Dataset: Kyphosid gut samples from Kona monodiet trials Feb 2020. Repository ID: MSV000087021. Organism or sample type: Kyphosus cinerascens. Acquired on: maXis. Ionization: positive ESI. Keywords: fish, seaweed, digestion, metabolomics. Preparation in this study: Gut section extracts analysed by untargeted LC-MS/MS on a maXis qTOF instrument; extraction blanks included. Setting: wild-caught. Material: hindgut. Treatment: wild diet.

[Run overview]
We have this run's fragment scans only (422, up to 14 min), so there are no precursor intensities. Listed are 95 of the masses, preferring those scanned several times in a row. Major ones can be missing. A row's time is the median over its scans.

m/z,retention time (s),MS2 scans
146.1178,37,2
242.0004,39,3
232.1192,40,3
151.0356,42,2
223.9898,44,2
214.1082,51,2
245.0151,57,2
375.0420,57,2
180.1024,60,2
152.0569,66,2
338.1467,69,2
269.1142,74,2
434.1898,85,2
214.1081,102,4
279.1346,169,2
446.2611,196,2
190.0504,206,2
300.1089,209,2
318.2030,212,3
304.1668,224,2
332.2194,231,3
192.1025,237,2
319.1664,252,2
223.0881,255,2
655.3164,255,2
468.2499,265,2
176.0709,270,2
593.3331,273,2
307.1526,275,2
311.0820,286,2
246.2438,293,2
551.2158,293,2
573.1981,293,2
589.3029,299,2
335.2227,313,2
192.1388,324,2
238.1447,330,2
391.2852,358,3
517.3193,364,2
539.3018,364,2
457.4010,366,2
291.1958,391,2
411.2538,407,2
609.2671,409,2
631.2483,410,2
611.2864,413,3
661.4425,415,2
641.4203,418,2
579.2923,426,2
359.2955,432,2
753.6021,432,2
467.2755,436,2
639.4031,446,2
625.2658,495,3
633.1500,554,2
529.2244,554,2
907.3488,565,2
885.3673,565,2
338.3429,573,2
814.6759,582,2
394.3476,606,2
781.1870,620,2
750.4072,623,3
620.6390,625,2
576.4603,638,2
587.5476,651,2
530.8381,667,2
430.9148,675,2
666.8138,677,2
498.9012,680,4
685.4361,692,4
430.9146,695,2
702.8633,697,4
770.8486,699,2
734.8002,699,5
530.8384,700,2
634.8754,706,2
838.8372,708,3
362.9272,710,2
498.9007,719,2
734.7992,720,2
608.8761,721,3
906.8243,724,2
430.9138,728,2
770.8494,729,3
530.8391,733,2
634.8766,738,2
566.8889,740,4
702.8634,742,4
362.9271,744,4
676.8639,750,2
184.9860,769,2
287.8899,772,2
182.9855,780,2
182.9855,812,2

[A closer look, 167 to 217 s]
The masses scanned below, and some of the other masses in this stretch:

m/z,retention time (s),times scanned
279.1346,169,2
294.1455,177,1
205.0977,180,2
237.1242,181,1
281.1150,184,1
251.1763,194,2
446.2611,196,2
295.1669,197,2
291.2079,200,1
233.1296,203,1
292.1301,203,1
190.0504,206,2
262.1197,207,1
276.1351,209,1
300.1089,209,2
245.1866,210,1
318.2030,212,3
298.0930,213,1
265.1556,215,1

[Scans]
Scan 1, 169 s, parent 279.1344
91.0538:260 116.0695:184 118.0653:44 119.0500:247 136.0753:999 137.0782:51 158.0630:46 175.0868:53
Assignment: [M+H]+ of C14H18N2O4: tyrosyl-proline, NC(Cc1ccc(O)cc1)C(=O)N1CCCC1C(=O)O, or an isomer much like it. Estimated probability 0.94. Class: Carboxylic acids and derivatives.
Assigned peaks:
91.0538 C7H7+
116.0695 C5H10NO2+
118.0653 C8H8N+
119.0500 C8H7O+
136.0753 C8H10NO+
175.0868 C10H11N2O+

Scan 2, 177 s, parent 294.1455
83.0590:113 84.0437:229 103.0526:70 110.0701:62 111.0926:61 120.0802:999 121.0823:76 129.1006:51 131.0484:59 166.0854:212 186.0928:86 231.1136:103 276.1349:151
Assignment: Likely Gln-Phe, NC(=O)CCC(N)C(=O)NC(Cc1ccccc1)C(=O)O or a close isomer (C14H19N3O4, [M+H]+). Estimated probability 0.75. Class: Carboxylic acids and derivatives.
Assigned peaks:
84.0437 C4H6NO+
120.0802 C8H10N+
131.0484 C9H7O+
166.0854 C9H12NO2+
276.1349 C14H18N3O3+

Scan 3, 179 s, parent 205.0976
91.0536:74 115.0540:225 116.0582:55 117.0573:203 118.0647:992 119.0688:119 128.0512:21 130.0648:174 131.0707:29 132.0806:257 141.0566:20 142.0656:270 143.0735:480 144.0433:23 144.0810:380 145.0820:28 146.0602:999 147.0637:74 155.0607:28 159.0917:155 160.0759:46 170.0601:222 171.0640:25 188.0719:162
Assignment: C11H12N2O2, seen as [M+H]+. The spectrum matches Tryptophan, NC(Cc1c[nH]c2ccccc12)C(=O)O (MSI level 2).
Assigned peaks:
91.0536 C7H7+
115.0540 C9H7+
117.0573 C8H7N+•
118.0647 C8H8N+ (*c1c[nH]c2ccccc12)
130.0648 C9H8N+ indolylmethyl (quinolinium)
132.0806 C9H10N+ (*Cc1c[nH]c2ccccc12)
142.0656 C10H8N+
143.0735 C10H9N+•
144.0810 C10H10N+
146.0602 C9H8NO+
159.0917 C10H11N2+ tryptophan immonium
170.0601 C11H8NO+

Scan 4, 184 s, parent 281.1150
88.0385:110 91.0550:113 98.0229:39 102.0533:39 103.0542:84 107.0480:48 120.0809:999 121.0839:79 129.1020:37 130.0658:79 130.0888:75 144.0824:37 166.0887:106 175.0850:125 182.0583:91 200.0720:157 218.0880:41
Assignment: By mass alone: 120.0809 C8H10N+, 103.0542 C8H7+. Possible markers: 120.0809 (phenylalanine immonium). No confident formula. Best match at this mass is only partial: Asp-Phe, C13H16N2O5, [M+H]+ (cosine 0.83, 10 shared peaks).

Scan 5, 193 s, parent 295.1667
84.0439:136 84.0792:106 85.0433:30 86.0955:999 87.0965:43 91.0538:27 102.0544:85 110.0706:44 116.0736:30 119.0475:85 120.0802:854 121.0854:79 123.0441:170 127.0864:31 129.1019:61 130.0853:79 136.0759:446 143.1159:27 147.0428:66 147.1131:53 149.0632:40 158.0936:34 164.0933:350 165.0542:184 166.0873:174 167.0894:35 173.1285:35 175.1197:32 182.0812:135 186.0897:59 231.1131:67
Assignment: [M+H]+ of C15H22N2O4; a weak lead is H-Leu-Tyr-OH, CC(C)CC(N)C(=O)NC(Cc1ccc(O)cc1)C(=O)O or something close to it. Estimated probability 0.54. Class: Carboxylic acids and derivatives.
Assigned peaks:
84.0439 C4H6NO+
86.0955 C5H12N+
102.0544 C4H8NO2+
120.0802 C8H10N+
123.0441 C7H7O2+
129.1019 C6H13N2O+
130.0853 C6H12NO2+
136.0759 C8H10NO+
147.1131 C6H15N2O2+
164.0933 C9H12N2O+•
165.0542 C9H9O3+
182.0812 C9H12NO3+
231.1131 C13H15N2O2+

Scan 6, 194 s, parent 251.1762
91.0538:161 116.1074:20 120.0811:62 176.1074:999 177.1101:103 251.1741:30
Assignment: Ion C14H23N2O2+, likely [M+H]+ of C14H22N2O2; structure open. Estimated probability 0.99. Class: Benzene and substituted derivatives.
Assigned peaks:
91.0538 C7H7+
120.0811 C8H10N+
176.1074 C11H14NO+
251.1741 C14H23N2O2+ precursor

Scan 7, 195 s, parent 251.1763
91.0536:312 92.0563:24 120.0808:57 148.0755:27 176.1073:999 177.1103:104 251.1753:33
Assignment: Ion C14H23N2O2+, likely [M+H]+ of C14H22N2O2; structure open. Estimated probability 0.99. Class: Benzene and substituted derivatives.
Assigned peaks:
91.0536 C7H7+
120.0808 C8H10N+
176.1073 C11H14NO+
251.1753 C14H23N2O2+ precursor

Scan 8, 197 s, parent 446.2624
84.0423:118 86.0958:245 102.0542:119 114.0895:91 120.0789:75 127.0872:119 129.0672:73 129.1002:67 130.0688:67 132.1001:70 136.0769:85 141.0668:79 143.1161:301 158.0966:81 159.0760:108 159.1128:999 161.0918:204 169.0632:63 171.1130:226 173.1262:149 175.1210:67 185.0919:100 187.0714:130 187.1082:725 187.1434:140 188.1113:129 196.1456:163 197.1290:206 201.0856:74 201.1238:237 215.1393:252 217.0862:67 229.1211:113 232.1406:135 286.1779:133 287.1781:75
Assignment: By mass alone: 171.1130 C8H15N2O2+, 161.0918 C6H13N2O3+, 159.1128 C7H15N2O2+, 159.0760 C6H11N2O3+, 158.0966 C11H12N+, 102.0542 C4H8NO2+, 86.0958 C5H12N+. Possible markers: 86.0958 (leucine or isoleucine immonium). Ranked ion formulas (unconfirmed): C19H36N5O7+, score 0.10. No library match.

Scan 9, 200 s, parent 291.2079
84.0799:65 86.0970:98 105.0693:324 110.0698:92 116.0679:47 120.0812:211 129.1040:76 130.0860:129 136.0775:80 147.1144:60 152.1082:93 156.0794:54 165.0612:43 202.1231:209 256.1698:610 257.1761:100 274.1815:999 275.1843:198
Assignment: Losses from the precursor: H2O + NH3 to 256.1698. By mass alone: 130.0860 C6H12NO2+, 120.0812 C8H10N+, 105.0693 C8H9+. Possible markers: 120.0812 (phenylalanine immonium). No confident formula. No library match.

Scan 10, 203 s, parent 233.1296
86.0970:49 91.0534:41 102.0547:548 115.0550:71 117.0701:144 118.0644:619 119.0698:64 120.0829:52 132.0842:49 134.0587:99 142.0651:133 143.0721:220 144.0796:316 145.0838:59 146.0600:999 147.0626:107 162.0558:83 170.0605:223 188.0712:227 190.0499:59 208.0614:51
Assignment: Tentatively 2-(dimethylamino)-3-(1H-indol-3-yl)propanoic acid, CN(C)C(Cc1c[nH]c2ccccc12)C(=O)O (C13H16N2O2, [M+H]+). Estimated probability 0.63. Class: Indoles and derivatives.
Ranked candidates for C13H16N2O2 [M+H]+:
2-(dimethylamino)-3-(1H-indol-3-yl)propanoic acid, CN(C)C(Cc1c[nH]c2ccccc12)C(=O)O 0.63
not listed 0.37
Assigned peaks:
86.0970 C5H12N+
91.0534 C7H7+
102.0547 C4H8NO2+
115.0550 C9H7+
117.0701 C9H9+
118.0644 C8H8N+
142.0651 C10H8N+
143.0721 C10H9N+•
146.0600 C9H8NO+
170.0605 C11H8NO+
188.0712 C11H10NO2+

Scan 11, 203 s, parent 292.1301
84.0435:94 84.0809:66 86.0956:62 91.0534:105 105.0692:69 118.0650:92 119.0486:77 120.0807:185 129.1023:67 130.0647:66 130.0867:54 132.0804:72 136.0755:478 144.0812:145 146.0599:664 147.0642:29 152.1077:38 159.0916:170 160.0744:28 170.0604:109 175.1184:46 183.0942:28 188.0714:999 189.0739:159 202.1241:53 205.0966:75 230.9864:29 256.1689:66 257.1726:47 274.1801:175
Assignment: The ion is C14H18N3O4+. Estimated probability 0.99. Class: Carboxylic acids and derivatives.
Assigned peaks:
84.0435 C4H6NO+
84.0809 C5H10N+
86.0956 C5H12N+
91.0534 C7H7+
105.0692 C8H9+
118.0650 C8H8N+
119.0486 C8H7O+
120.0807 C8H10N+
129.1023 C6H13N2O+
130.0647 C9H8N+
130.0867 C6H12NO2+
132.0804 C9H10N+
136.0755 C8H10NO+
144.0812 C10H10N+
146.0599 C9H8NO+
159.0916 C10H11N2+
170.0604 C11H8NO+
205.0966 C11H13N2O2+

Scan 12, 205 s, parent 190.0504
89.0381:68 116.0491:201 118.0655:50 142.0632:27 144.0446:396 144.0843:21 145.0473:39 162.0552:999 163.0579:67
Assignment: [M+H]+ of C10H7NO3, probably Kynurenic acid, O=C(O)c1cc(=O)c2ccccc2[nH]1. Estimated probability 0.79. Class: Quinolines and derivatives.
Ranked candidates for C10H7NO3 [M+H]+:
Kynurenic acid, O=C(O)c1cc(=O)c2ccccc2[nH]1 0.79
8-hydroxy-2-quinolinecarboxylic acid, O=C(O)c1ccc2cccc(O)c2n1 0.05
not listed 0.16
Assigned peaks:
89.0381 C7H5+
116.0491 C8H6N+
118.0655 C8H8N+
144.0446 C9H6NO+
162.0552 C9H8NO2+

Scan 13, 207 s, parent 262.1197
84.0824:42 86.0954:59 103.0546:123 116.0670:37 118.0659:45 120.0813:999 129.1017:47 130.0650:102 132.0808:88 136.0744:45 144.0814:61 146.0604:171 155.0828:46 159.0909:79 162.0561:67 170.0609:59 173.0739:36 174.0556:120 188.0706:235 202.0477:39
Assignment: Ion C13H16N3O3+, likely [M+H]+ of C13H15N3O3; structure open. Estimated probability 0.94.
Ranked candidates for C13H15N3O3 [M+H]+:
Glycyl-tryptophan, NCC(=O)NC(Cc1c[nH]c2ccccc12)C(=O)O 0.36
not listed 0.64
Assigned peaks:
86.0954 C5H12N+
103.0546 C8H7+
118.0659 C8H8N+
120.0813 C8H10N+
130.0650 C9H8N+
132.0808 C9H10N+
144.0814 C10H10N+
146.0604 C9H8NO+
159.0909 C10H11N2+
174.0556 C10H8NO2+
188.0706 C11H10NO2+

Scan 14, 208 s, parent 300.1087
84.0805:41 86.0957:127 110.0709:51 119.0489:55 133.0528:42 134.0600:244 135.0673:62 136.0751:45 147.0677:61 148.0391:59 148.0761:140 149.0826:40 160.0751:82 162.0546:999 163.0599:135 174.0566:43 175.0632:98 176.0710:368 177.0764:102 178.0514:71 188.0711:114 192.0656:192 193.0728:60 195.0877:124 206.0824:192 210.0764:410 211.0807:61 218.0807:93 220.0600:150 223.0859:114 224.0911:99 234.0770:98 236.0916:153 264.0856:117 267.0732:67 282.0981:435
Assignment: Ion C13H18NO7+, likely [M+H]+ of C13H17NO7; structure open. Estimated probability 0.84.
Assigned peaks:
84.0805 C5H10N+
86.0957 C5H12N+
119.0489 C8H7O+
134.0600 C8H8NO+
136.0751 C8H10NO+
148.0391 C8H6NO2+
148.0761 C9H10NO+
160.0751 C10H10NO+
162.0546 C9H8NO2+
176.0710 C10H10NO2+
188.0711 C11H10NO2+
192.0656 C10H10NO3+
210.0764 C10H12NO4+
218.0807 C12H12NO3+
220.0600 C11H10NO4+
224.0911 C11H14NO4+
236.0916 C12H14NO4+
264.0856 C13H14NO5+
282.0981 C13H16NO6+

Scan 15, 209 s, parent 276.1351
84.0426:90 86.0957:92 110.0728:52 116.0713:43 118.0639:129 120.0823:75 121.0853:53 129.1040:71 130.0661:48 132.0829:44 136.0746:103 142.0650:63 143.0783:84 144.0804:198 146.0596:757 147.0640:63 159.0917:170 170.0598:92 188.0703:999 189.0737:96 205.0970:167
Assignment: Likely Alanyl-tryptophan, CC(N)C(=O)NC(Cc1c[nH]c2ccccc12)C(=O)O or a close isomer (C14H17N3O3, [M+H]+). Estimated probability 0.70. Class: Carboxylic acids and derivatives.
Assigned peaks:
86.0957 C5H12N+
116.0713 C5H10NO2+
121.0853 C5H13O3+
136.0746 C8H10NO+
142.0650 C10H8N+
144.0804 C10H10N+
146.0596 C9H8NO+
159.0917 C10H11N2+
170.0598 C11H8NO+
188.0703 C11H10NO2+
205.0970 C11H13N2O2+

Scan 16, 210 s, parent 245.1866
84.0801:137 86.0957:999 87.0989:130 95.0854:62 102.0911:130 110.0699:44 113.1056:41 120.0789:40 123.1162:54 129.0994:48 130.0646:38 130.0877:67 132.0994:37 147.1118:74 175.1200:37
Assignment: Likely H-Ile-Leu-OH, CCC(C)C(N)C(=O)NC(CC(C)C)C(=O)O or a close isomer (C12H24N2O3, [M+H]+). Estimated probability 0.76.
Assigned peaks:
84.0801 C5H10N+
86.0957 C5H12N+
95.0854 C7H11+
102.0911 C5H12NO+
123.1162 C9H15+
147.1118 C6H15N2O2+

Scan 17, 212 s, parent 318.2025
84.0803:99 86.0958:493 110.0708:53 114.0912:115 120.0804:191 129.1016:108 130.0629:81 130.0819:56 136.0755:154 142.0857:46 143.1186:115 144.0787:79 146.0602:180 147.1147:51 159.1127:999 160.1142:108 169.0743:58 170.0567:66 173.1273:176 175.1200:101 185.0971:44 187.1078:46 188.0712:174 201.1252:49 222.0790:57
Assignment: Ion C14H28N3O5+, likely [M+H]+ of C14H27N3O5; structure open. Estimated probability 0.94.
Assigned peaks:
84.0803 C5H10N+
86.0958 C5H12N+
110.0708 C5H8N3+
114.0912 C6H12NO+
120.0804 C8H10N+
129.1016 C6H13N2O+
136.0755 C8H10NO+
142.0857 C7H12NO2+
143.1186 C7H15N2O+
146.0602 C9H8NO+
159.1127 C7H15N2O2+
170.0567 C6H8N3O3+
187.1078 C8H15N2O3+

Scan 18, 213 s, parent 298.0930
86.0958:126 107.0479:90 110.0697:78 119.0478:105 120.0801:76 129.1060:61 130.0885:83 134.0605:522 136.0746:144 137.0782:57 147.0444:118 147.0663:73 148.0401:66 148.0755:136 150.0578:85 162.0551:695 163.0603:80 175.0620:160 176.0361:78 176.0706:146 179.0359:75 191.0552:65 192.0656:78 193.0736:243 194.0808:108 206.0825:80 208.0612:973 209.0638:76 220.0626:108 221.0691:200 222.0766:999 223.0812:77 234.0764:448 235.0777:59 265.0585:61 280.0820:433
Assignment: Ion C13H16NO7+, likely [M+H]+ of C13H15NO7; structure open. Estimated probability 0.85.
Assigned peaks:
86.0958 C5H12N+
120.0801 C8H10N+
134.0605 C8H8NO+
136.0746 C8H10NO+
147.0444 C9H7O2+
148.0401 C8H6NO2+
148.0755 C9H10NO+
162.0551 C9H8NO2+
175.0620 C10H9NO2+•
176.0706 C10H10NO2+
191.0552 C7H11O6+
192.0656 C10H10NO3+
193.0736 C10H11NO3+•
194.0808 C10H12NO3+
222.0766 C11H12NO4+
234.0764 C12H12NO4+
280.0820 C13H14NO6+

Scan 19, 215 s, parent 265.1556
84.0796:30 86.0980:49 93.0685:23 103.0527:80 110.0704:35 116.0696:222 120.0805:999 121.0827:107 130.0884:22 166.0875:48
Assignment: Likely Phenylalanylvaline, CC(C)C(NC(=O)C(N)Cc1ccccc1)C(=O)O or a close isomer (C14H20N2O3, [M+H]+). Estimated probability 0.86. Class: Carboxylic acids and derivatives. This scan alone may not settle the call.
Assigned peaks:
116.0696 C5H10NO2+
120.0805 C8H10N+

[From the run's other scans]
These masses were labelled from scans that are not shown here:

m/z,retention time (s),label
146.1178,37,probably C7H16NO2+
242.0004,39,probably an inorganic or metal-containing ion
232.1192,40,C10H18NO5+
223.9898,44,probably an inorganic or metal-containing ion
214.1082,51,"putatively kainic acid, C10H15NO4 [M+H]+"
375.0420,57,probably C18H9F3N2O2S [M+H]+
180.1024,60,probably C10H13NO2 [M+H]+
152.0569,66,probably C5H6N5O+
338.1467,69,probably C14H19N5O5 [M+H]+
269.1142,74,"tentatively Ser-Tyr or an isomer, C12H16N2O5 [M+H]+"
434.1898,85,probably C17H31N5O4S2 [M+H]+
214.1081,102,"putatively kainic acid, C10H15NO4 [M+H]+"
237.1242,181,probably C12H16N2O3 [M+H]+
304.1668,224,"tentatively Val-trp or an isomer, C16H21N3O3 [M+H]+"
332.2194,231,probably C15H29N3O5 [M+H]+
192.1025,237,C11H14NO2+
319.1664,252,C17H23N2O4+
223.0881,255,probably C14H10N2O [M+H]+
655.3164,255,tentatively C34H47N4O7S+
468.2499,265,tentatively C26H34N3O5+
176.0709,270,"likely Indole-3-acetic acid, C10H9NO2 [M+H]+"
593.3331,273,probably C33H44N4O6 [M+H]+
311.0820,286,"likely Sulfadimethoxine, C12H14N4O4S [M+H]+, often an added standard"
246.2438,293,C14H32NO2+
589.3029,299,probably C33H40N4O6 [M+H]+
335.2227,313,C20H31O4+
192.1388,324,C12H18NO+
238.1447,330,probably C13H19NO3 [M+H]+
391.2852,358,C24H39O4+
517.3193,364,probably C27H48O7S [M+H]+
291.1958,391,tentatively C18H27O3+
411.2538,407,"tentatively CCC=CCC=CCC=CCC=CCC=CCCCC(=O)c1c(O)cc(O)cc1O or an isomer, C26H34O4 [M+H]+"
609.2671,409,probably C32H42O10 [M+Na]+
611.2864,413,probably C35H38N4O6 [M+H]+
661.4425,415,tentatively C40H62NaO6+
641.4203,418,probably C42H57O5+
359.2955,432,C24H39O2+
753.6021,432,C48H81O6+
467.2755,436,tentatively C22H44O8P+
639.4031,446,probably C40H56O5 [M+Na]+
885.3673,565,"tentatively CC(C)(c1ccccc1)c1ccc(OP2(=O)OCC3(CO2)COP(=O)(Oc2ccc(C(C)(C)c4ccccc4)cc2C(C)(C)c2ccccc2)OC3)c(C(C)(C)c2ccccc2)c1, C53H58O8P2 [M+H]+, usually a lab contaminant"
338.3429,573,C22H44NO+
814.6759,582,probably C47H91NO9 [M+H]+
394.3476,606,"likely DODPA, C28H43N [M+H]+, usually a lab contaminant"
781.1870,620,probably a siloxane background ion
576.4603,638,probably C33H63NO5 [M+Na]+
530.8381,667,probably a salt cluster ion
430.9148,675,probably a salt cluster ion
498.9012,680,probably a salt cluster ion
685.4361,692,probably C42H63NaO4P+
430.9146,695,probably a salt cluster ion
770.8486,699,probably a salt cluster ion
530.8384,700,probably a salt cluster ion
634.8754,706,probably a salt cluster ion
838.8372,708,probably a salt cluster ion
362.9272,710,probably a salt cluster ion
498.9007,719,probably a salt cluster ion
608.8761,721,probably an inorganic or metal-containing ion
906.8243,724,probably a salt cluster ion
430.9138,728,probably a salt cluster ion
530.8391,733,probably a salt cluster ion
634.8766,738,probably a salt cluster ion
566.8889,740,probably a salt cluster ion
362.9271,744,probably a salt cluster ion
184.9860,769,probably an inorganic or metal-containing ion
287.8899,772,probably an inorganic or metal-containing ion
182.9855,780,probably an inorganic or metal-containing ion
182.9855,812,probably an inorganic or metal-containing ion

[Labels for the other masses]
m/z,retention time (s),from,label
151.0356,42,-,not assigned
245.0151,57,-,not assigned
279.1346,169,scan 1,"tyrosyl-proline or an isomer, C14H18N2O4 [M+H]+"
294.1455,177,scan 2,"likely Gln-Phe or an isomer, C14H19N3O4 [M+H]+"
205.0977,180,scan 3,"putatively Tryptophan, C11H12N2O2 [M+H]+"
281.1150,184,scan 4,not assigned
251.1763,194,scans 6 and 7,probably C14H22N2O2 [M+H]+
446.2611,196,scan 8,not assigned
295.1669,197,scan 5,"tentatively H-Leu-Tyr-OH or an isomer, C15H22N2O4 [M+H]+"
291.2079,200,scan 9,not assigned
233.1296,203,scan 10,"tentatively 2-(dimethylamino)-3-(1H-indol-3-yl)propanoic acid, C13H16N2O2 [M+H]+"
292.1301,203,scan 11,C14H18N3O4+
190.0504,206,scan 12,"likely Kynurenic acid, C10H7NO3 [M+H]+"
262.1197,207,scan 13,probably C13H15N3O3 [M+H]+
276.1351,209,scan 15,"likely Alanyl-tryptophan or an isomer, C14H17N3O3 [M+H]+"
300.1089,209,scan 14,probably C13H17NO7 [M+H]+
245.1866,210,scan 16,"likely H-Ile-Leu-OH or an isomer, C12H24N2O3 [M+H]+"
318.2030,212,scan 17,probably C14H27N3O5 [M+H]+
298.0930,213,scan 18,probably C13H15NO7 [M+H]+
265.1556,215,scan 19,"likely Phenylalanylvaline or an isomer, C14H20N2O3 [M+H]+"
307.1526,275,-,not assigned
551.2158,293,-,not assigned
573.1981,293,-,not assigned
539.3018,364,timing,probably [M+Na]+ of the molecule that gives 517.3193 (C27H48O7S)
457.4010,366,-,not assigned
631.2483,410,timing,probably [M+2Na-H]+ of the molecule that gives 609.2671 (C32H42O10)
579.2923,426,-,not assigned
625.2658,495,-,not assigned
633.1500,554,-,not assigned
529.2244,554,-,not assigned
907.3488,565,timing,"probably [M+Na]+ of the molecule that gives 885.3673 (C53H58O8P2), usually a lab contaminant"
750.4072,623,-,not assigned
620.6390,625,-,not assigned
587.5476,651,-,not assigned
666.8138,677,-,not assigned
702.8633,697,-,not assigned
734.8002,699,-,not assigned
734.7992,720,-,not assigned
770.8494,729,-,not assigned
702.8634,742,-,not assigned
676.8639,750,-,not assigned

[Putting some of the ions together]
- At 364 s, 2 masses probably come from one molecule, C27H48O7S: 517.3193 [M+H]+ and 539.3018 [M+Na]+.
- At 409 s, 2 masses probably come from one molecule, C32H42O10: 609.2671 [M+Na]+ and 631.2483 [M+2Na-H]+.
- At 565 s, 2 masses probably come from one molecule, tentatively CC(C)(c1ccccc1)c1ccc(OP2(=O)OCC3(CO2)COP(=O)(Oc2ccc(C(C)(C)c4ccccc4)cc2C(C)(C)c2ccccc2)OC3)c(C(C)(C)c2ccccc2)c1 (C53H58O8P2), usually a lab contaminant: 885.3673 [M+H]+ and 907.3488 [M+Na]+.